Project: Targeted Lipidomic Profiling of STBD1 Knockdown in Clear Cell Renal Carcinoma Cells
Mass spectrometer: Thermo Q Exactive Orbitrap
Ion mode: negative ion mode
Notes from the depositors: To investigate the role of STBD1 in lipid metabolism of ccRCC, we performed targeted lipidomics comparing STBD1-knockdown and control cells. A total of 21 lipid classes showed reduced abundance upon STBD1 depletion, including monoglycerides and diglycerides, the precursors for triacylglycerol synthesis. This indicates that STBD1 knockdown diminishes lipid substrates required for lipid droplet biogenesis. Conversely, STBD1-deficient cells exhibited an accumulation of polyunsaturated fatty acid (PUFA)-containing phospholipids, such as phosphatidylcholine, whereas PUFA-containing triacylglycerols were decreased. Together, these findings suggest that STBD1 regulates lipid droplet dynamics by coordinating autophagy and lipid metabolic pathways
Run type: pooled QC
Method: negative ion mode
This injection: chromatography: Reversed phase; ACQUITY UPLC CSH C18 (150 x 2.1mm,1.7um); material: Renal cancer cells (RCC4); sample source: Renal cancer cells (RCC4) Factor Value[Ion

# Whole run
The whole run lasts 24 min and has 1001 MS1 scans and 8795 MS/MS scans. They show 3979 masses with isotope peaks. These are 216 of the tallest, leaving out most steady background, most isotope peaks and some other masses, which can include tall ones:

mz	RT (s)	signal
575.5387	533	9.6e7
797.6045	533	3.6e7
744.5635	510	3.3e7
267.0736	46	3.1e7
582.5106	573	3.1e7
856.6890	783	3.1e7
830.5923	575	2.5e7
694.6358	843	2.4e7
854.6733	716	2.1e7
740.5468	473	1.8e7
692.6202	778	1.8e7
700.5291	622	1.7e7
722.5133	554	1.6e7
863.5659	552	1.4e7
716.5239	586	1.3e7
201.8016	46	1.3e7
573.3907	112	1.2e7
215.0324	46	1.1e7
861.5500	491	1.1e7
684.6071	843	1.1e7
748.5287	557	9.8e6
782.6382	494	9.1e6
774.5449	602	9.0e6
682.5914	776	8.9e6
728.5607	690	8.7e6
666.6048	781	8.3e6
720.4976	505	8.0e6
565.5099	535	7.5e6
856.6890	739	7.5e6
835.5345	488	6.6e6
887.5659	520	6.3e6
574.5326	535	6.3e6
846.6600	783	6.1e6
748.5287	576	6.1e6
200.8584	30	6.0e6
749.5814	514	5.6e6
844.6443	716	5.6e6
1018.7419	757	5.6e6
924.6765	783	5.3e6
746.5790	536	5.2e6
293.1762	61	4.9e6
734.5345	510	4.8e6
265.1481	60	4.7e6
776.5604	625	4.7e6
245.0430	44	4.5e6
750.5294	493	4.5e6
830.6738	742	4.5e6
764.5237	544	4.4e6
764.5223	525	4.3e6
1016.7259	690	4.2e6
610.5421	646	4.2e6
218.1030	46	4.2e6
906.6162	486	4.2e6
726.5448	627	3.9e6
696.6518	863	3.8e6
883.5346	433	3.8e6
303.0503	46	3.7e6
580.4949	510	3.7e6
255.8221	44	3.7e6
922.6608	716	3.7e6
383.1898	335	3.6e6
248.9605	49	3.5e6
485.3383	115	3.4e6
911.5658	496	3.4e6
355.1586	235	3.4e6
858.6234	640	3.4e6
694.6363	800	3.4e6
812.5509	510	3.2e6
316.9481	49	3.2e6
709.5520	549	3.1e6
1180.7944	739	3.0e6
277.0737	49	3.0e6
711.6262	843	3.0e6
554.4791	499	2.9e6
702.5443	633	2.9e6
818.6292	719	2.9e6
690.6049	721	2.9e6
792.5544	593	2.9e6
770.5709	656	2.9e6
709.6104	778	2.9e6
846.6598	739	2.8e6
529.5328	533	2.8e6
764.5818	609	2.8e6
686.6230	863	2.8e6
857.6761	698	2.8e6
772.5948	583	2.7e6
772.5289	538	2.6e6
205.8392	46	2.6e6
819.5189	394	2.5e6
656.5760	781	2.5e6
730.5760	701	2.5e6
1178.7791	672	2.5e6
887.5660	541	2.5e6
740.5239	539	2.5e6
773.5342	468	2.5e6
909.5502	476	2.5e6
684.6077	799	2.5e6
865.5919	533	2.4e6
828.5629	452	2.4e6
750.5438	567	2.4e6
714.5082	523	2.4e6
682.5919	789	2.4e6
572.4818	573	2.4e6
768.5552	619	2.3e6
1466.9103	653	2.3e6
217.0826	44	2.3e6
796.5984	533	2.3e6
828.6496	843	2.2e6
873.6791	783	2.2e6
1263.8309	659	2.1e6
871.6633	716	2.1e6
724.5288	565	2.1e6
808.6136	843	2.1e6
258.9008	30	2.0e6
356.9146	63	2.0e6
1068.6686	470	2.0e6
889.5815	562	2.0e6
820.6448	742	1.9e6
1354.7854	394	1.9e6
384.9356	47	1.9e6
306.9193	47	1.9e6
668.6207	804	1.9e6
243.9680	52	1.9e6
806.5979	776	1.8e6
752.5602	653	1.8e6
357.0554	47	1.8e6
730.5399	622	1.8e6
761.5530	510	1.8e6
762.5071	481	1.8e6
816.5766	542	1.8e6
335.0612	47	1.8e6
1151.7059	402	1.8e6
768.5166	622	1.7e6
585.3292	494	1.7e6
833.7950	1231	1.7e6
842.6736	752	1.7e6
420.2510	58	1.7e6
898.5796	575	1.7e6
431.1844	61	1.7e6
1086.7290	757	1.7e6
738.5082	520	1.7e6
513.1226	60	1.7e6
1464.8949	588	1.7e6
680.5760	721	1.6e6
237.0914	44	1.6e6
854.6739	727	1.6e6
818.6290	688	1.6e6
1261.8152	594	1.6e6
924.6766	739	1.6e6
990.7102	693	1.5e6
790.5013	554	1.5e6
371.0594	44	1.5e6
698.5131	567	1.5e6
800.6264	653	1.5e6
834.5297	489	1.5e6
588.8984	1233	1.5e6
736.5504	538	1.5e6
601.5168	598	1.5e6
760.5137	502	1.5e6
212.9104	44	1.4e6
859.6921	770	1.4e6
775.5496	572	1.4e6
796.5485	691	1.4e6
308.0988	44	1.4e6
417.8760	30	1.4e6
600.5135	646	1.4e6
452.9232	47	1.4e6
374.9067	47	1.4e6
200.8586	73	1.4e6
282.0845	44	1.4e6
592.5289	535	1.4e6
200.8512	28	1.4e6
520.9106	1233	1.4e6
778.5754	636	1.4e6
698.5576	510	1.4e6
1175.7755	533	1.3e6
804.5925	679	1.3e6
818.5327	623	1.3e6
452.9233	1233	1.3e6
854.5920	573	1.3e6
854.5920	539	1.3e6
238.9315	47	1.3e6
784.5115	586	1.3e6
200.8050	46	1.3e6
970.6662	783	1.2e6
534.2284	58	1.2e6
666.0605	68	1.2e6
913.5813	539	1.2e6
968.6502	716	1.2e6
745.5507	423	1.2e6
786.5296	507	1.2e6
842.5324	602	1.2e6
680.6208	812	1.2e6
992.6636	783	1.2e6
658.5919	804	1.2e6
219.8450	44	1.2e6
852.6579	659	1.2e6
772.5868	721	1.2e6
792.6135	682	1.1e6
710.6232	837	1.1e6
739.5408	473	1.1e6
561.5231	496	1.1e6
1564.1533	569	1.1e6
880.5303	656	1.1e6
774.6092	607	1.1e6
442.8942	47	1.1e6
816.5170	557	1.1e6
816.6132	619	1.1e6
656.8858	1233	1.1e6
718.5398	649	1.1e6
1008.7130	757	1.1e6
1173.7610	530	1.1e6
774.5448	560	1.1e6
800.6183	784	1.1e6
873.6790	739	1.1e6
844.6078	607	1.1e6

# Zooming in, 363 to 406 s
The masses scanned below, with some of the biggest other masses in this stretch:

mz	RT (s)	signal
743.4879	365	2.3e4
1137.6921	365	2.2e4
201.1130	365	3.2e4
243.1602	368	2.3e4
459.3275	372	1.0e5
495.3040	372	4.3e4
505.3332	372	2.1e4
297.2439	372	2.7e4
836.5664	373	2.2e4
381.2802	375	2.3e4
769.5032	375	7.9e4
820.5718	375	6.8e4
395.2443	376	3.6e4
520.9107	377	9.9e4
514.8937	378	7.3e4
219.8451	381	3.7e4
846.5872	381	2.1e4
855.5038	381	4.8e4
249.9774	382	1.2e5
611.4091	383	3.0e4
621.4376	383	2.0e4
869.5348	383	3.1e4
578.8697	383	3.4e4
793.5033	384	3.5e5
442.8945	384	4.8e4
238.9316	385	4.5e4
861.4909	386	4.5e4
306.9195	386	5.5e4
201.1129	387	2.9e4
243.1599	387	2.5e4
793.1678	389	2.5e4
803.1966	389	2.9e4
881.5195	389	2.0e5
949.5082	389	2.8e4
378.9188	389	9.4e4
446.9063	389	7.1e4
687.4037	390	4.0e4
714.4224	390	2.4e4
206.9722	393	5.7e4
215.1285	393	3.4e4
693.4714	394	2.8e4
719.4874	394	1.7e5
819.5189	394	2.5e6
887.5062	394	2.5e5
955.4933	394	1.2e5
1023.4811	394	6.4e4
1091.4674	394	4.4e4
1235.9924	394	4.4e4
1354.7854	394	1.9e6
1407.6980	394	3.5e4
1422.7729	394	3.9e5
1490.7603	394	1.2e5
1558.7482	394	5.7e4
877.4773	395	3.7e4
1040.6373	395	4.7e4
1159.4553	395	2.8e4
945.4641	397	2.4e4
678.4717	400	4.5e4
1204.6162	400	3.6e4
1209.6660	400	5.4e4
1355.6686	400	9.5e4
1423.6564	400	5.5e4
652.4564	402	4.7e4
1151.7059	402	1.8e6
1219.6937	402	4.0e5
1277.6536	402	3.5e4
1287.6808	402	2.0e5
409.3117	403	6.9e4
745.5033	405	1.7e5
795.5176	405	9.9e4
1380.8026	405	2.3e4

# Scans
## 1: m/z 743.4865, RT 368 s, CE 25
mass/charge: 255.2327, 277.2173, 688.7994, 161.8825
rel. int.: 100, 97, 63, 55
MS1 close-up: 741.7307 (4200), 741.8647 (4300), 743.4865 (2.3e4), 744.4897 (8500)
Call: C40H72O10P-; most likely C40H73O10P as [M-H]-. No structure assigned. Likely class: Glycerophospholipids.
Peaks: 277.2173 C18H29O2- | 255.2327 C16H31O2-

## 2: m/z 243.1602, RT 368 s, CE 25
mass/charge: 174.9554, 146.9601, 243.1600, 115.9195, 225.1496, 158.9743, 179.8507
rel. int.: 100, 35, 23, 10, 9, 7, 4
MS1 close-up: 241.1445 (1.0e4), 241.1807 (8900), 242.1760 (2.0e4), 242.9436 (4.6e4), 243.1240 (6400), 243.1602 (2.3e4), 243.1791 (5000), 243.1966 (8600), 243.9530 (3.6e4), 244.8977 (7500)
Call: Tentative composition C13H23O4-. Much of the strong signal is not assigned to this ion. The spectrum may be mixed.

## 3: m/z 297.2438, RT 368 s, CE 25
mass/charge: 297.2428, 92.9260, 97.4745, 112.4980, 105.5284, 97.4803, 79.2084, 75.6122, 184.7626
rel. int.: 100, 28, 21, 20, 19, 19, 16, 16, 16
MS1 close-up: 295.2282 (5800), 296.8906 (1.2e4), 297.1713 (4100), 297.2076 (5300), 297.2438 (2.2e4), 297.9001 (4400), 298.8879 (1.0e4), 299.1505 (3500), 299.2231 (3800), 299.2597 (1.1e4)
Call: Composition C18H33O3-; not identified further. This scan alone may not settle the call. Much of the strong signal is not assigned to this ion.

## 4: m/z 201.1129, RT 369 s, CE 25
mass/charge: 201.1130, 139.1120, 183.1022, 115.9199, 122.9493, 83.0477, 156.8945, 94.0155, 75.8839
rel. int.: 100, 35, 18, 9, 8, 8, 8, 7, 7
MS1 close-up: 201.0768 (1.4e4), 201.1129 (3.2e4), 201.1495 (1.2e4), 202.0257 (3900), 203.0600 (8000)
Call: C10H17O4-; most likely C10H18O4 as [M-H]-. No structure assigned.
Peaks: 201.1130 C10H17O4- precursor | 183.1022 C10H15O3- loss of H2O | 139.1120 C9H15O- loss of CH2O3
Possible structures for C10H18O4 [M-H]- (probability): Sebacic acid, O=C(O)CCCCCCCCC(=O)O (0.48) | other (0.52)

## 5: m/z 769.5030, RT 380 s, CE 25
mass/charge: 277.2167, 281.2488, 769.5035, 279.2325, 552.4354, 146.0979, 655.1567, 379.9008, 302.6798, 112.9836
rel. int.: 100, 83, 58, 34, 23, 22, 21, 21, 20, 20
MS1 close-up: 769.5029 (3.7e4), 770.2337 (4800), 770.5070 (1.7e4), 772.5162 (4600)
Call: C42H74O10P-; most likely C42H75O10P as [M-H]-. No structure assigned. Likely class: Glycerophospholipids.
Peaks: 769.5035 C42H74O10P- precursor | 281.2488 C18H33O2- | 279.2325 C18H31O2- | 277.2167 C18H29O2-

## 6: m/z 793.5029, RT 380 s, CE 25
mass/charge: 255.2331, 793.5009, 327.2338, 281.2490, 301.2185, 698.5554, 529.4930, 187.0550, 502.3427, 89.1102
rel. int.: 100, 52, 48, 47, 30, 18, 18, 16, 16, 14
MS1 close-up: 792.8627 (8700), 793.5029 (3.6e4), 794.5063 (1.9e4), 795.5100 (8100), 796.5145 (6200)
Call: C44H74O10P-; most likely C44H75O10P as [M-H]-. No structure assigned. Likely class: Glycerophospholipids.
Peaks: 793.5009 C44H74O10P- precursor | 327.2338 C22H31O2- | 281.2490 C18H33O2- | 255.2331 C16H31O2-

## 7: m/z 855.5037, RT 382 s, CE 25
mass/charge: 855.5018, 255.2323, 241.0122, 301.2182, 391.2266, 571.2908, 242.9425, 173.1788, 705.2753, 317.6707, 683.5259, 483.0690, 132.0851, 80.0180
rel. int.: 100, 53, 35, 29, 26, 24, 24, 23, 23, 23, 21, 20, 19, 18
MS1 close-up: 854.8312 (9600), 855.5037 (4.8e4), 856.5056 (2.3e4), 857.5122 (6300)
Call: phosphatidylinositol; PI 16:0_20:5; C45H77O13P; [M-H]-.
Peaks: 855.5018 C45H76O13P- precursor | 683.5259 C43H71O6- | 255.2323 C16H31O2- | 241.0122 C6H10O8P-

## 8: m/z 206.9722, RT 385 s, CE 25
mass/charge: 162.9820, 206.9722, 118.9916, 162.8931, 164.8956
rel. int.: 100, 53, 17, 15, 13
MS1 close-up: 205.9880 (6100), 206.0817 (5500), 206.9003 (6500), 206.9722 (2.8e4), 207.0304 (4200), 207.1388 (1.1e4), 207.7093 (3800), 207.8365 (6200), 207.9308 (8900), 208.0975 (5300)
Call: Likely inorganic or metal-containing ion.

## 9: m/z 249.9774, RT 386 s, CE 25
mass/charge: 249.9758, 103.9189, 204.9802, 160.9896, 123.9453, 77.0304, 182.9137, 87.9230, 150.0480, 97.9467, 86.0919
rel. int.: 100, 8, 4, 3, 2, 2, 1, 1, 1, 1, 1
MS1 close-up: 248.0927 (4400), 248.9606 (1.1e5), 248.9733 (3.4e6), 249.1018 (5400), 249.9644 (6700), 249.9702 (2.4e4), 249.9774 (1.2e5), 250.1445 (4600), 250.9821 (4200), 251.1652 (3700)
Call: Likely inorganic or metal-containing ion.

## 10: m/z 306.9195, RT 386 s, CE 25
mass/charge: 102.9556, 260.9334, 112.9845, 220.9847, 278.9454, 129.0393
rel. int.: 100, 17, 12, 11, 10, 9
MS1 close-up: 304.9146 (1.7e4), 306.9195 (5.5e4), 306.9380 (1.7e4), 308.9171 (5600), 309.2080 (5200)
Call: Likely inorganic or metal-containing ion.

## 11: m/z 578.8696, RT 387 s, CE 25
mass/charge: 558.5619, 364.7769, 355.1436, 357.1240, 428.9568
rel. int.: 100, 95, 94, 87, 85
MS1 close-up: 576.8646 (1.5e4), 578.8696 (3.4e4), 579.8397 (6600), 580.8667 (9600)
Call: Likely inorganic or metal-containing ion.

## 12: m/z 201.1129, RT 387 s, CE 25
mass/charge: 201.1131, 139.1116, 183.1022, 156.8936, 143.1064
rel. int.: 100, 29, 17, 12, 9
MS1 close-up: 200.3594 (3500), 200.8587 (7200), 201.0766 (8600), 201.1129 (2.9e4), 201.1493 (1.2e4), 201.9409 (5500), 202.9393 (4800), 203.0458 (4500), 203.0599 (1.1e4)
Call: Tentative composition C10H17O4-. This scan alone may not settle the call.

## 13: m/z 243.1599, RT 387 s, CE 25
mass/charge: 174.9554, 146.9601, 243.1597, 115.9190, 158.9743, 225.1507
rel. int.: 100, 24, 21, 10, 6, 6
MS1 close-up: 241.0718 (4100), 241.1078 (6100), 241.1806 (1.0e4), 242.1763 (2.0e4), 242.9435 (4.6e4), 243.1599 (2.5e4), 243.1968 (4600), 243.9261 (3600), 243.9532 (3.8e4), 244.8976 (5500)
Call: Tentative composition C13H23O4-. Much of the strong signal is not assigned to this ion. The spectrum may be mixed.

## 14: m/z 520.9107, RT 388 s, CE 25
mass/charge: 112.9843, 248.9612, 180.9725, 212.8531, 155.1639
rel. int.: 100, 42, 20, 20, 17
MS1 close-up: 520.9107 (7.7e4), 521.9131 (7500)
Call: Likely inorganic or metal-containing ion.

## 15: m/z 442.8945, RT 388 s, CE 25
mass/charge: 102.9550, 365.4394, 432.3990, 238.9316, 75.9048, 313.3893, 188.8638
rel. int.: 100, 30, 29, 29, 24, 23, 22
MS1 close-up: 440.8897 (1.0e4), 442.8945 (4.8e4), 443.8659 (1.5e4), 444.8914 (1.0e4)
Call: Likely inorganic or metal-containing ion.

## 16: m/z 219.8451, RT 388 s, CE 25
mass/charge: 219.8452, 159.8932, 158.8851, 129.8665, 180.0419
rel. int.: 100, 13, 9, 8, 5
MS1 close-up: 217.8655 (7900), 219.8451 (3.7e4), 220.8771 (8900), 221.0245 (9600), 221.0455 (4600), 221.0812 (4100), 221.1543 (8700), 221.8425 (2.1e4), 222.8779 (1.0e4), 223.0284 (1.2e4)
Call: Likely inorganic or metal-containing ion.

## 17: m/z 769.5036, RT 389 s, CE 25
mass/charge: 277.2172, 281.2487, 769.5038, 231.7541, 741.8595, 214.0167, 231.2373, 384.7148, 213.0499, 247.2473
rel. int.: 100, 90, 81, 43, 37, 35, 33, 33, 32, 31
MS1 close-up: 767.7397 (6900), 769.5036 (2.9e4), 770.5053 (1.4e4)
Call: Tentative composition C42H74O10P-.

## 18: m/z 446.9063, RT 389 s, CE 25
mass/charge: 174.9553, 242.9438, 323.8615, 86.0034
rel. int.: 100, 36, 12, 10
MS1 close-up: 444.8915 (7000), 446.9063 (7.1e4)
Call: Likely inorganic or metal-containing ion. This scan alone may not settle the call.

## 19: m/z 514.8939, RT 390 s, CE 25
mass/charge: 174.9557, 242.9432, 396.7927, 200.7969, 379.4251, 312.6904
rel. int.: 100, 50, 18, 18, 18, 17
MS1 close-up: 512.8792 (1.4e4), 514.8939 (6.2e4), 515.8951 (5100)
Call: Likely inorganic or metal-containing ion.

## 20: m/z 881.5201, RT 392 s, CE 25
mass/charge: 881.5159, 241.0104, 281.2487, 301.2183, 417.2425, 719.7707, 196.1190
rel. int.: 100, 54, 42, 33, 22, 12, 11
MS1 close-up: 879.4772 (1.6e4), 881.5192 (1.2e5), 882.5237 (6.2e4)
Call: Fragments are those of a phosphatidylinositol. Mass fits PI 18:1_20:5, C47H79O13P, as [M-H]-.
Peaks: 881.5159 C47H78O13P- precursor | 417.2425 C28H33O3- | 281.2487 C18H33O2-

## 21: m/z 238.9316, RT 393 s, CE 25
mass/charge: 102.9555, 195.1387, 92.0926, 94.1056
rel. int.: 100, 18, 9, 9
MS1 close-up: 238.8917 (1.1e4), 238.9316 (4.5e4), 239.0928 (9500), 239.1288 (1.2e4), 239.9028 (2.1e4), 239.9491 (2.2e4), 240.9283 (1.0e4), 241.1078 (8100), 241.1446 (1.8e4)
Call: Likely inorganic or metal-containing ion. This scan alone may not settle the call.

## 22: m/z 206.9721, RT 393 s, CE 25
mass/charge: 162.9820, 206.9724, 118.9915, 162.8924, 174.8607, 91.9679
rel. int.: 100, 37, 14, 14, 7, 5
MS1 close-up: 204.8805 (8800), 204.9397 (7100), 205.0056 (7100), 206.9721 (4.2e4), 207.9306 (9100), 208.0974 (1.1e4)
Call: Likely inorganic or metal-containing ion.

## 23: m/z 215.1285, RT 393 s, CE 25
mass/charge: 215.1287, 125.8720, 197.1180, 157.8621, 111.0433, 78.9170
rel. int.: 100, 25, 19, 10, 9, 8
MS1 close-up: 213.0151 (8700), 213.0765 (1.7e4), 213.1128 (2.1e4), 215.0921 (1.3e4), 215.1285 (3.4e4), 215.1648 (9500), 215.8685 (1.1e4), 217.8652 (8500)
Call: Composition C11H19O4-; not identified further. This scan alone may not settle the call.

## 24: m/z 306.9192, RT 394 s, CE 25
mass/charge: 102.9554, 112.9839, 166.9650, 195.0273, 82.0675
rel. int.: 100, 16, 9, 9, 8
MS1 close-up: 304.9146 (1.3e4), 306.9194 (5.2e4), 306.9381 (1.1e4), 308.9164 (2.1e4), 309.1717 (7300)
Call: Likely inorganic or metal-containing ion.

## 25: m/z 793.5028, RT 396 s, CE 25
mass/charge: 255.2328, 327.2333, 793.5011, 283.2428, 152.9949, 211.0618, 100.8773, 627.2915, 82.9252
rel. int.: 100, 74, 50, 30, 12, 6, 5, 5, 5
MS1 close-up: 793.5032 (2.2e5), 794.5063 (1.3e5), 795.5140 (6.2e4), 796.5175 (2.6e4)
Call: Lipid: PG 16:0_22:6 (C44H75O10P, [M-H]-). Double-bond positions are not determined.
Peaks: 793.5011 C44H74O10P- precursor | 327.2333 C22H31O2- | 283.2428 C21H31- | 255.2328 C16H31O2- | 211.0618 C10H11O5- | 152.9949 C3H6O5P-

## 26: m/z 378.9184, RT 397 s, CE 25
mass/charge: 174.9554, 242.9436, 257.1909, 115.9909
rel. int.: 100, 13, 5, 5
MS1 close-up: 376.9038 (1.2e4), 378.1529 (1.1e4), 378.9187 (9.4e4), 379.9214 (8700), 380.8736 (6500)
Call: Likely inorganic or metal-containing ion.

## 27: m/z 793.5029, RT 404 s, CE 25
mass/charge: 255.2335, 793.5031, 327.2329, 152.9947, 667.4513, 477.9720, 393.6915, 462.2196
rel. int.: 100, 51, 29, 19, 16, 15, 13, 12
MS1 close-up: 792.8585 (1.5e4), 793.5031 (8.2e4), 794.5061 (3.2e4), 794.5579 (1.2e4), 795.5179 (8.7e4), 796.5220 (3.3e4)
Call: PG 16:0_22:6, C44H75O10P, [M-H]-; phosphatidylglycerol (or its isomer BMP) by its class-specific fragments.
Peaks: 793.5031 C44H74O10P- precursor | 667.4513 C41H64O5P- | 327.2329 C22H31O2- | 255.2335 C16H31O2-

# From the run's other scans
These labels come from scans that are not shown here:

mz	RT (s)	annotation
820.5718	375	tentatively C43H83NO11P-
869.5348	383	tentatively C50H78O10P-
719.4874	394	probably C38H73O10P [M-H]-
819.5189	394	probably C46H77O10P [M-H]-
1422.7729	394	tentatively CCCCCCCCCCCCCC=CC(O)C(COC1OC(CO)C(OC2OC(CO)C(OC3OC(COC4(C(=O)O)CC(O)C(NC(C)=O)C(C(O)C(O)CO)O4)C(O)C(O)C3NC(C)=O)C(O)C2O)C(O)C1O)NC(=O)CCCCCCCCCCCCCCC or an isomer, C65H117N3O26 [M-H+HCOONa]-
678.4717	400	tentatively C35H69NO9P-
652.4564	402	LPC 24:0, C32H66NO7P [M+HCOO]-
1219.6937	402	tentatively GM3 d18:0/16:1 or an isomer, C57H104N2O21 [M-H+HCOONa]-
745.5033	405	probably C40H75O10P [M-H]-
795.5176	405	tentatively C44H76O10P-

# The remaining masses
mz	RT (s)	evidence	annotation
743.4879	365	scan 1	probably C40H73O10P [M-H]-
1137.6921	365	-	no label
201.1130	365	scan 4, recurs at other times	probably C10H18O4 [M-H]- (perhaps background, or a peak's tail)
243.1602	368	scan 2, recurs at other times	tentatively C13H23O4- (the spectrum may be mixed) (perhaps background, or a peak's tail)
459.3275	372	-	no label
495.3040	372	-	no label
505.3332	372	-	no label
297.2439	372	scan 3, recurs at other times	probably C18H33O3- (the spectrum may be mixed) (perhaps background, or a peak's tail)
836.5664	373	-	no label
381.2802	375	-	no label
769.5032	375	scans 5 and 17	probably C42H75O10P [M-H]-
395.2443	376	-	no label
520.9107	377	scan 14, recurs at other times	probably an inorganic or metal-containing ion (perhaps background, or a peak's tail)
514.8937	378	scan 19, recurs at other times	probably an inorganic or metal-containing ion (perhaps background, or a peak's tail)
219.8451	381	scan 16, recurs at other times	probably an inorganic or metal-containing ion (perhaps background, or a peak's tail)
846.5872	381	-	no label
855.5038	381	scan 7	PI 16:0_20:5, C45H77O13P [M-H]-
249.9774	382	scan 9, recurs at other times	probably an inorganic or metal-containing ion (perhaps background, or a peak's tail)
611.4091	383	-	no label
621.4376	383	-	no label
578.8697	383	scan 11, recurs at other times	probably an inorganic or metal-containing ion (perhaps background, or a peak's tail)
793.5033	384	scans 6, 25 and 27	PG 16:0_22:6 or its isomer BMP, C44H75O10P [M-H]-
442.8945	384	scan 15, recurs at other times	probably an inorganic or metal-containing ion (perhaps background, or a peak's tail)
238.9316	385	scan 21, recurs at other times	probably an inorganic or metal-containing ion (perhaps background, or a peak's tail)
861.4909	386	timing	probably [M-H+HCOONa]- of the molecule that gives 793.5033 (PG 16:0_22:6 or its isomer BMP)
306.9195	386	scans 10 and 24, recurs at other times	probably an inorganic or metal-containing ion (perhaps background, or a peak's tail)
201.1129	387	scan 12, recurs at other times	tentatively C10H17O4- (perhaps background, or a peak's tail)
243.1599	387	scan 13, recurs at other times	tentatively C13H23O4- (the spectrum may be mixed) (perhaps background, or a peak's tail)
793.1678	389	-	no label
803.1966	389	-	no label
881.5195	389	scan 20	PI 18:1_20:5, C47H79O13P [M-H]-
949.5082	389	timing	probably [M-H+HCOONa]- of the molecule that gives 881.5195 (PI 18:1_20:5)
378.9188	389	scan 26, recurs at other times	probably an inorganic or metal-containing ion (perhaps background, or a peak's tail)
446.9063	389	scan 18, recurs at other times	probably an inorganic or metal-containing ion (perhaps background, or a peak's tail)
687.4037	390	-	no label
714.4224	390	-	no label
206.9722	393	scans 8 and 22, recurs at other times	probably an inorganic or metal-containing ion (perhaps background, or a peak's tail)
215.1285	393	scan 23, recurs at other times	probably C11H19O4- (perhaps background, or a peak's tail)
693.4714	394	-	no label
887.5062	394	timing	probably [M-H+HCOONa]- of the molecule that gives 819.5189 (C46H77O10P)
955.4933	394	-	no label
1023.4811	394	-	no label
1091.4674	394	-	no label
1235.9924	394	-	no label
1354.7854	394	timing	probably [M-H]- of the molecule that gives 1422.7729 (C65H117N3O26)
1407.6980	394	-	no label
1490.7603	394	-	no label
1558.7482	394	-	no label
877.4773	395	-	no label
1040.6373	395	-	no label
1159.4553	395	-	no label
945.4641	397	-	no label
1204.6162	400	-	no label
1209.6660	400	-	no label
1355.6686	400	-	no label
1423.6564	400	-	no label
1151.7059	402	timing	probably [M-H]- of the molecule that gives 1219.6937 (tentatively GM3 d18:0/16:1 or an isomer)
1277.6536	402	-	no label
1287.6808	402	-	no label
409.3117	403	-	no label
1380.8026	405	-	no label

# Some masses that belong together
- At 384 s, 2 masses probably come from one molecule, PG 16:0_22:6 or its isomer BMP (C44H75O10P): 793.5033 [M-H]- and 861.4909 [M-H+HCOONa]-.
- At 389 s, 2 masses probably come from one molecule, PI 18:1_20:5 (C47H79O13P): 881.5195 [M-H]- and 949.5082 [M-H+HCOONa]-.
- At 394 s, 2 masses probably come from one molecule, tentatively CCCCCCCCCCCCCC=CC(O)C(COC1OC(CO)C(OC2OC(CO)C(OC3OC(COC4(C(=O)O)CC(O)C(NC(C)=O)C(C(O)C(O)CO)O4)C(O)C(O)C3NC(C)=O)C(O)C2O)C(O)C1O)NC(=O)CCCCCCCCCCCCCCC or an isomer (C65H117N3O26): 1422.7729 [M-H+HCOONa]- and 1354.7854 [M-H]-.
- At 394 s, 2 masses probably come from one molecule, C46H77O10P: 819.5189 [M-H]- and 887.5062 [M-H+HCOONa]-.
- At 402 s, 2 masses probably come from one molecule, tentatively GM3 d18:0/16:1 or an isomer (C57H104N2O21): 1219.6937 [M-H+HCOONa]- and 1151.7059 [M-H]-.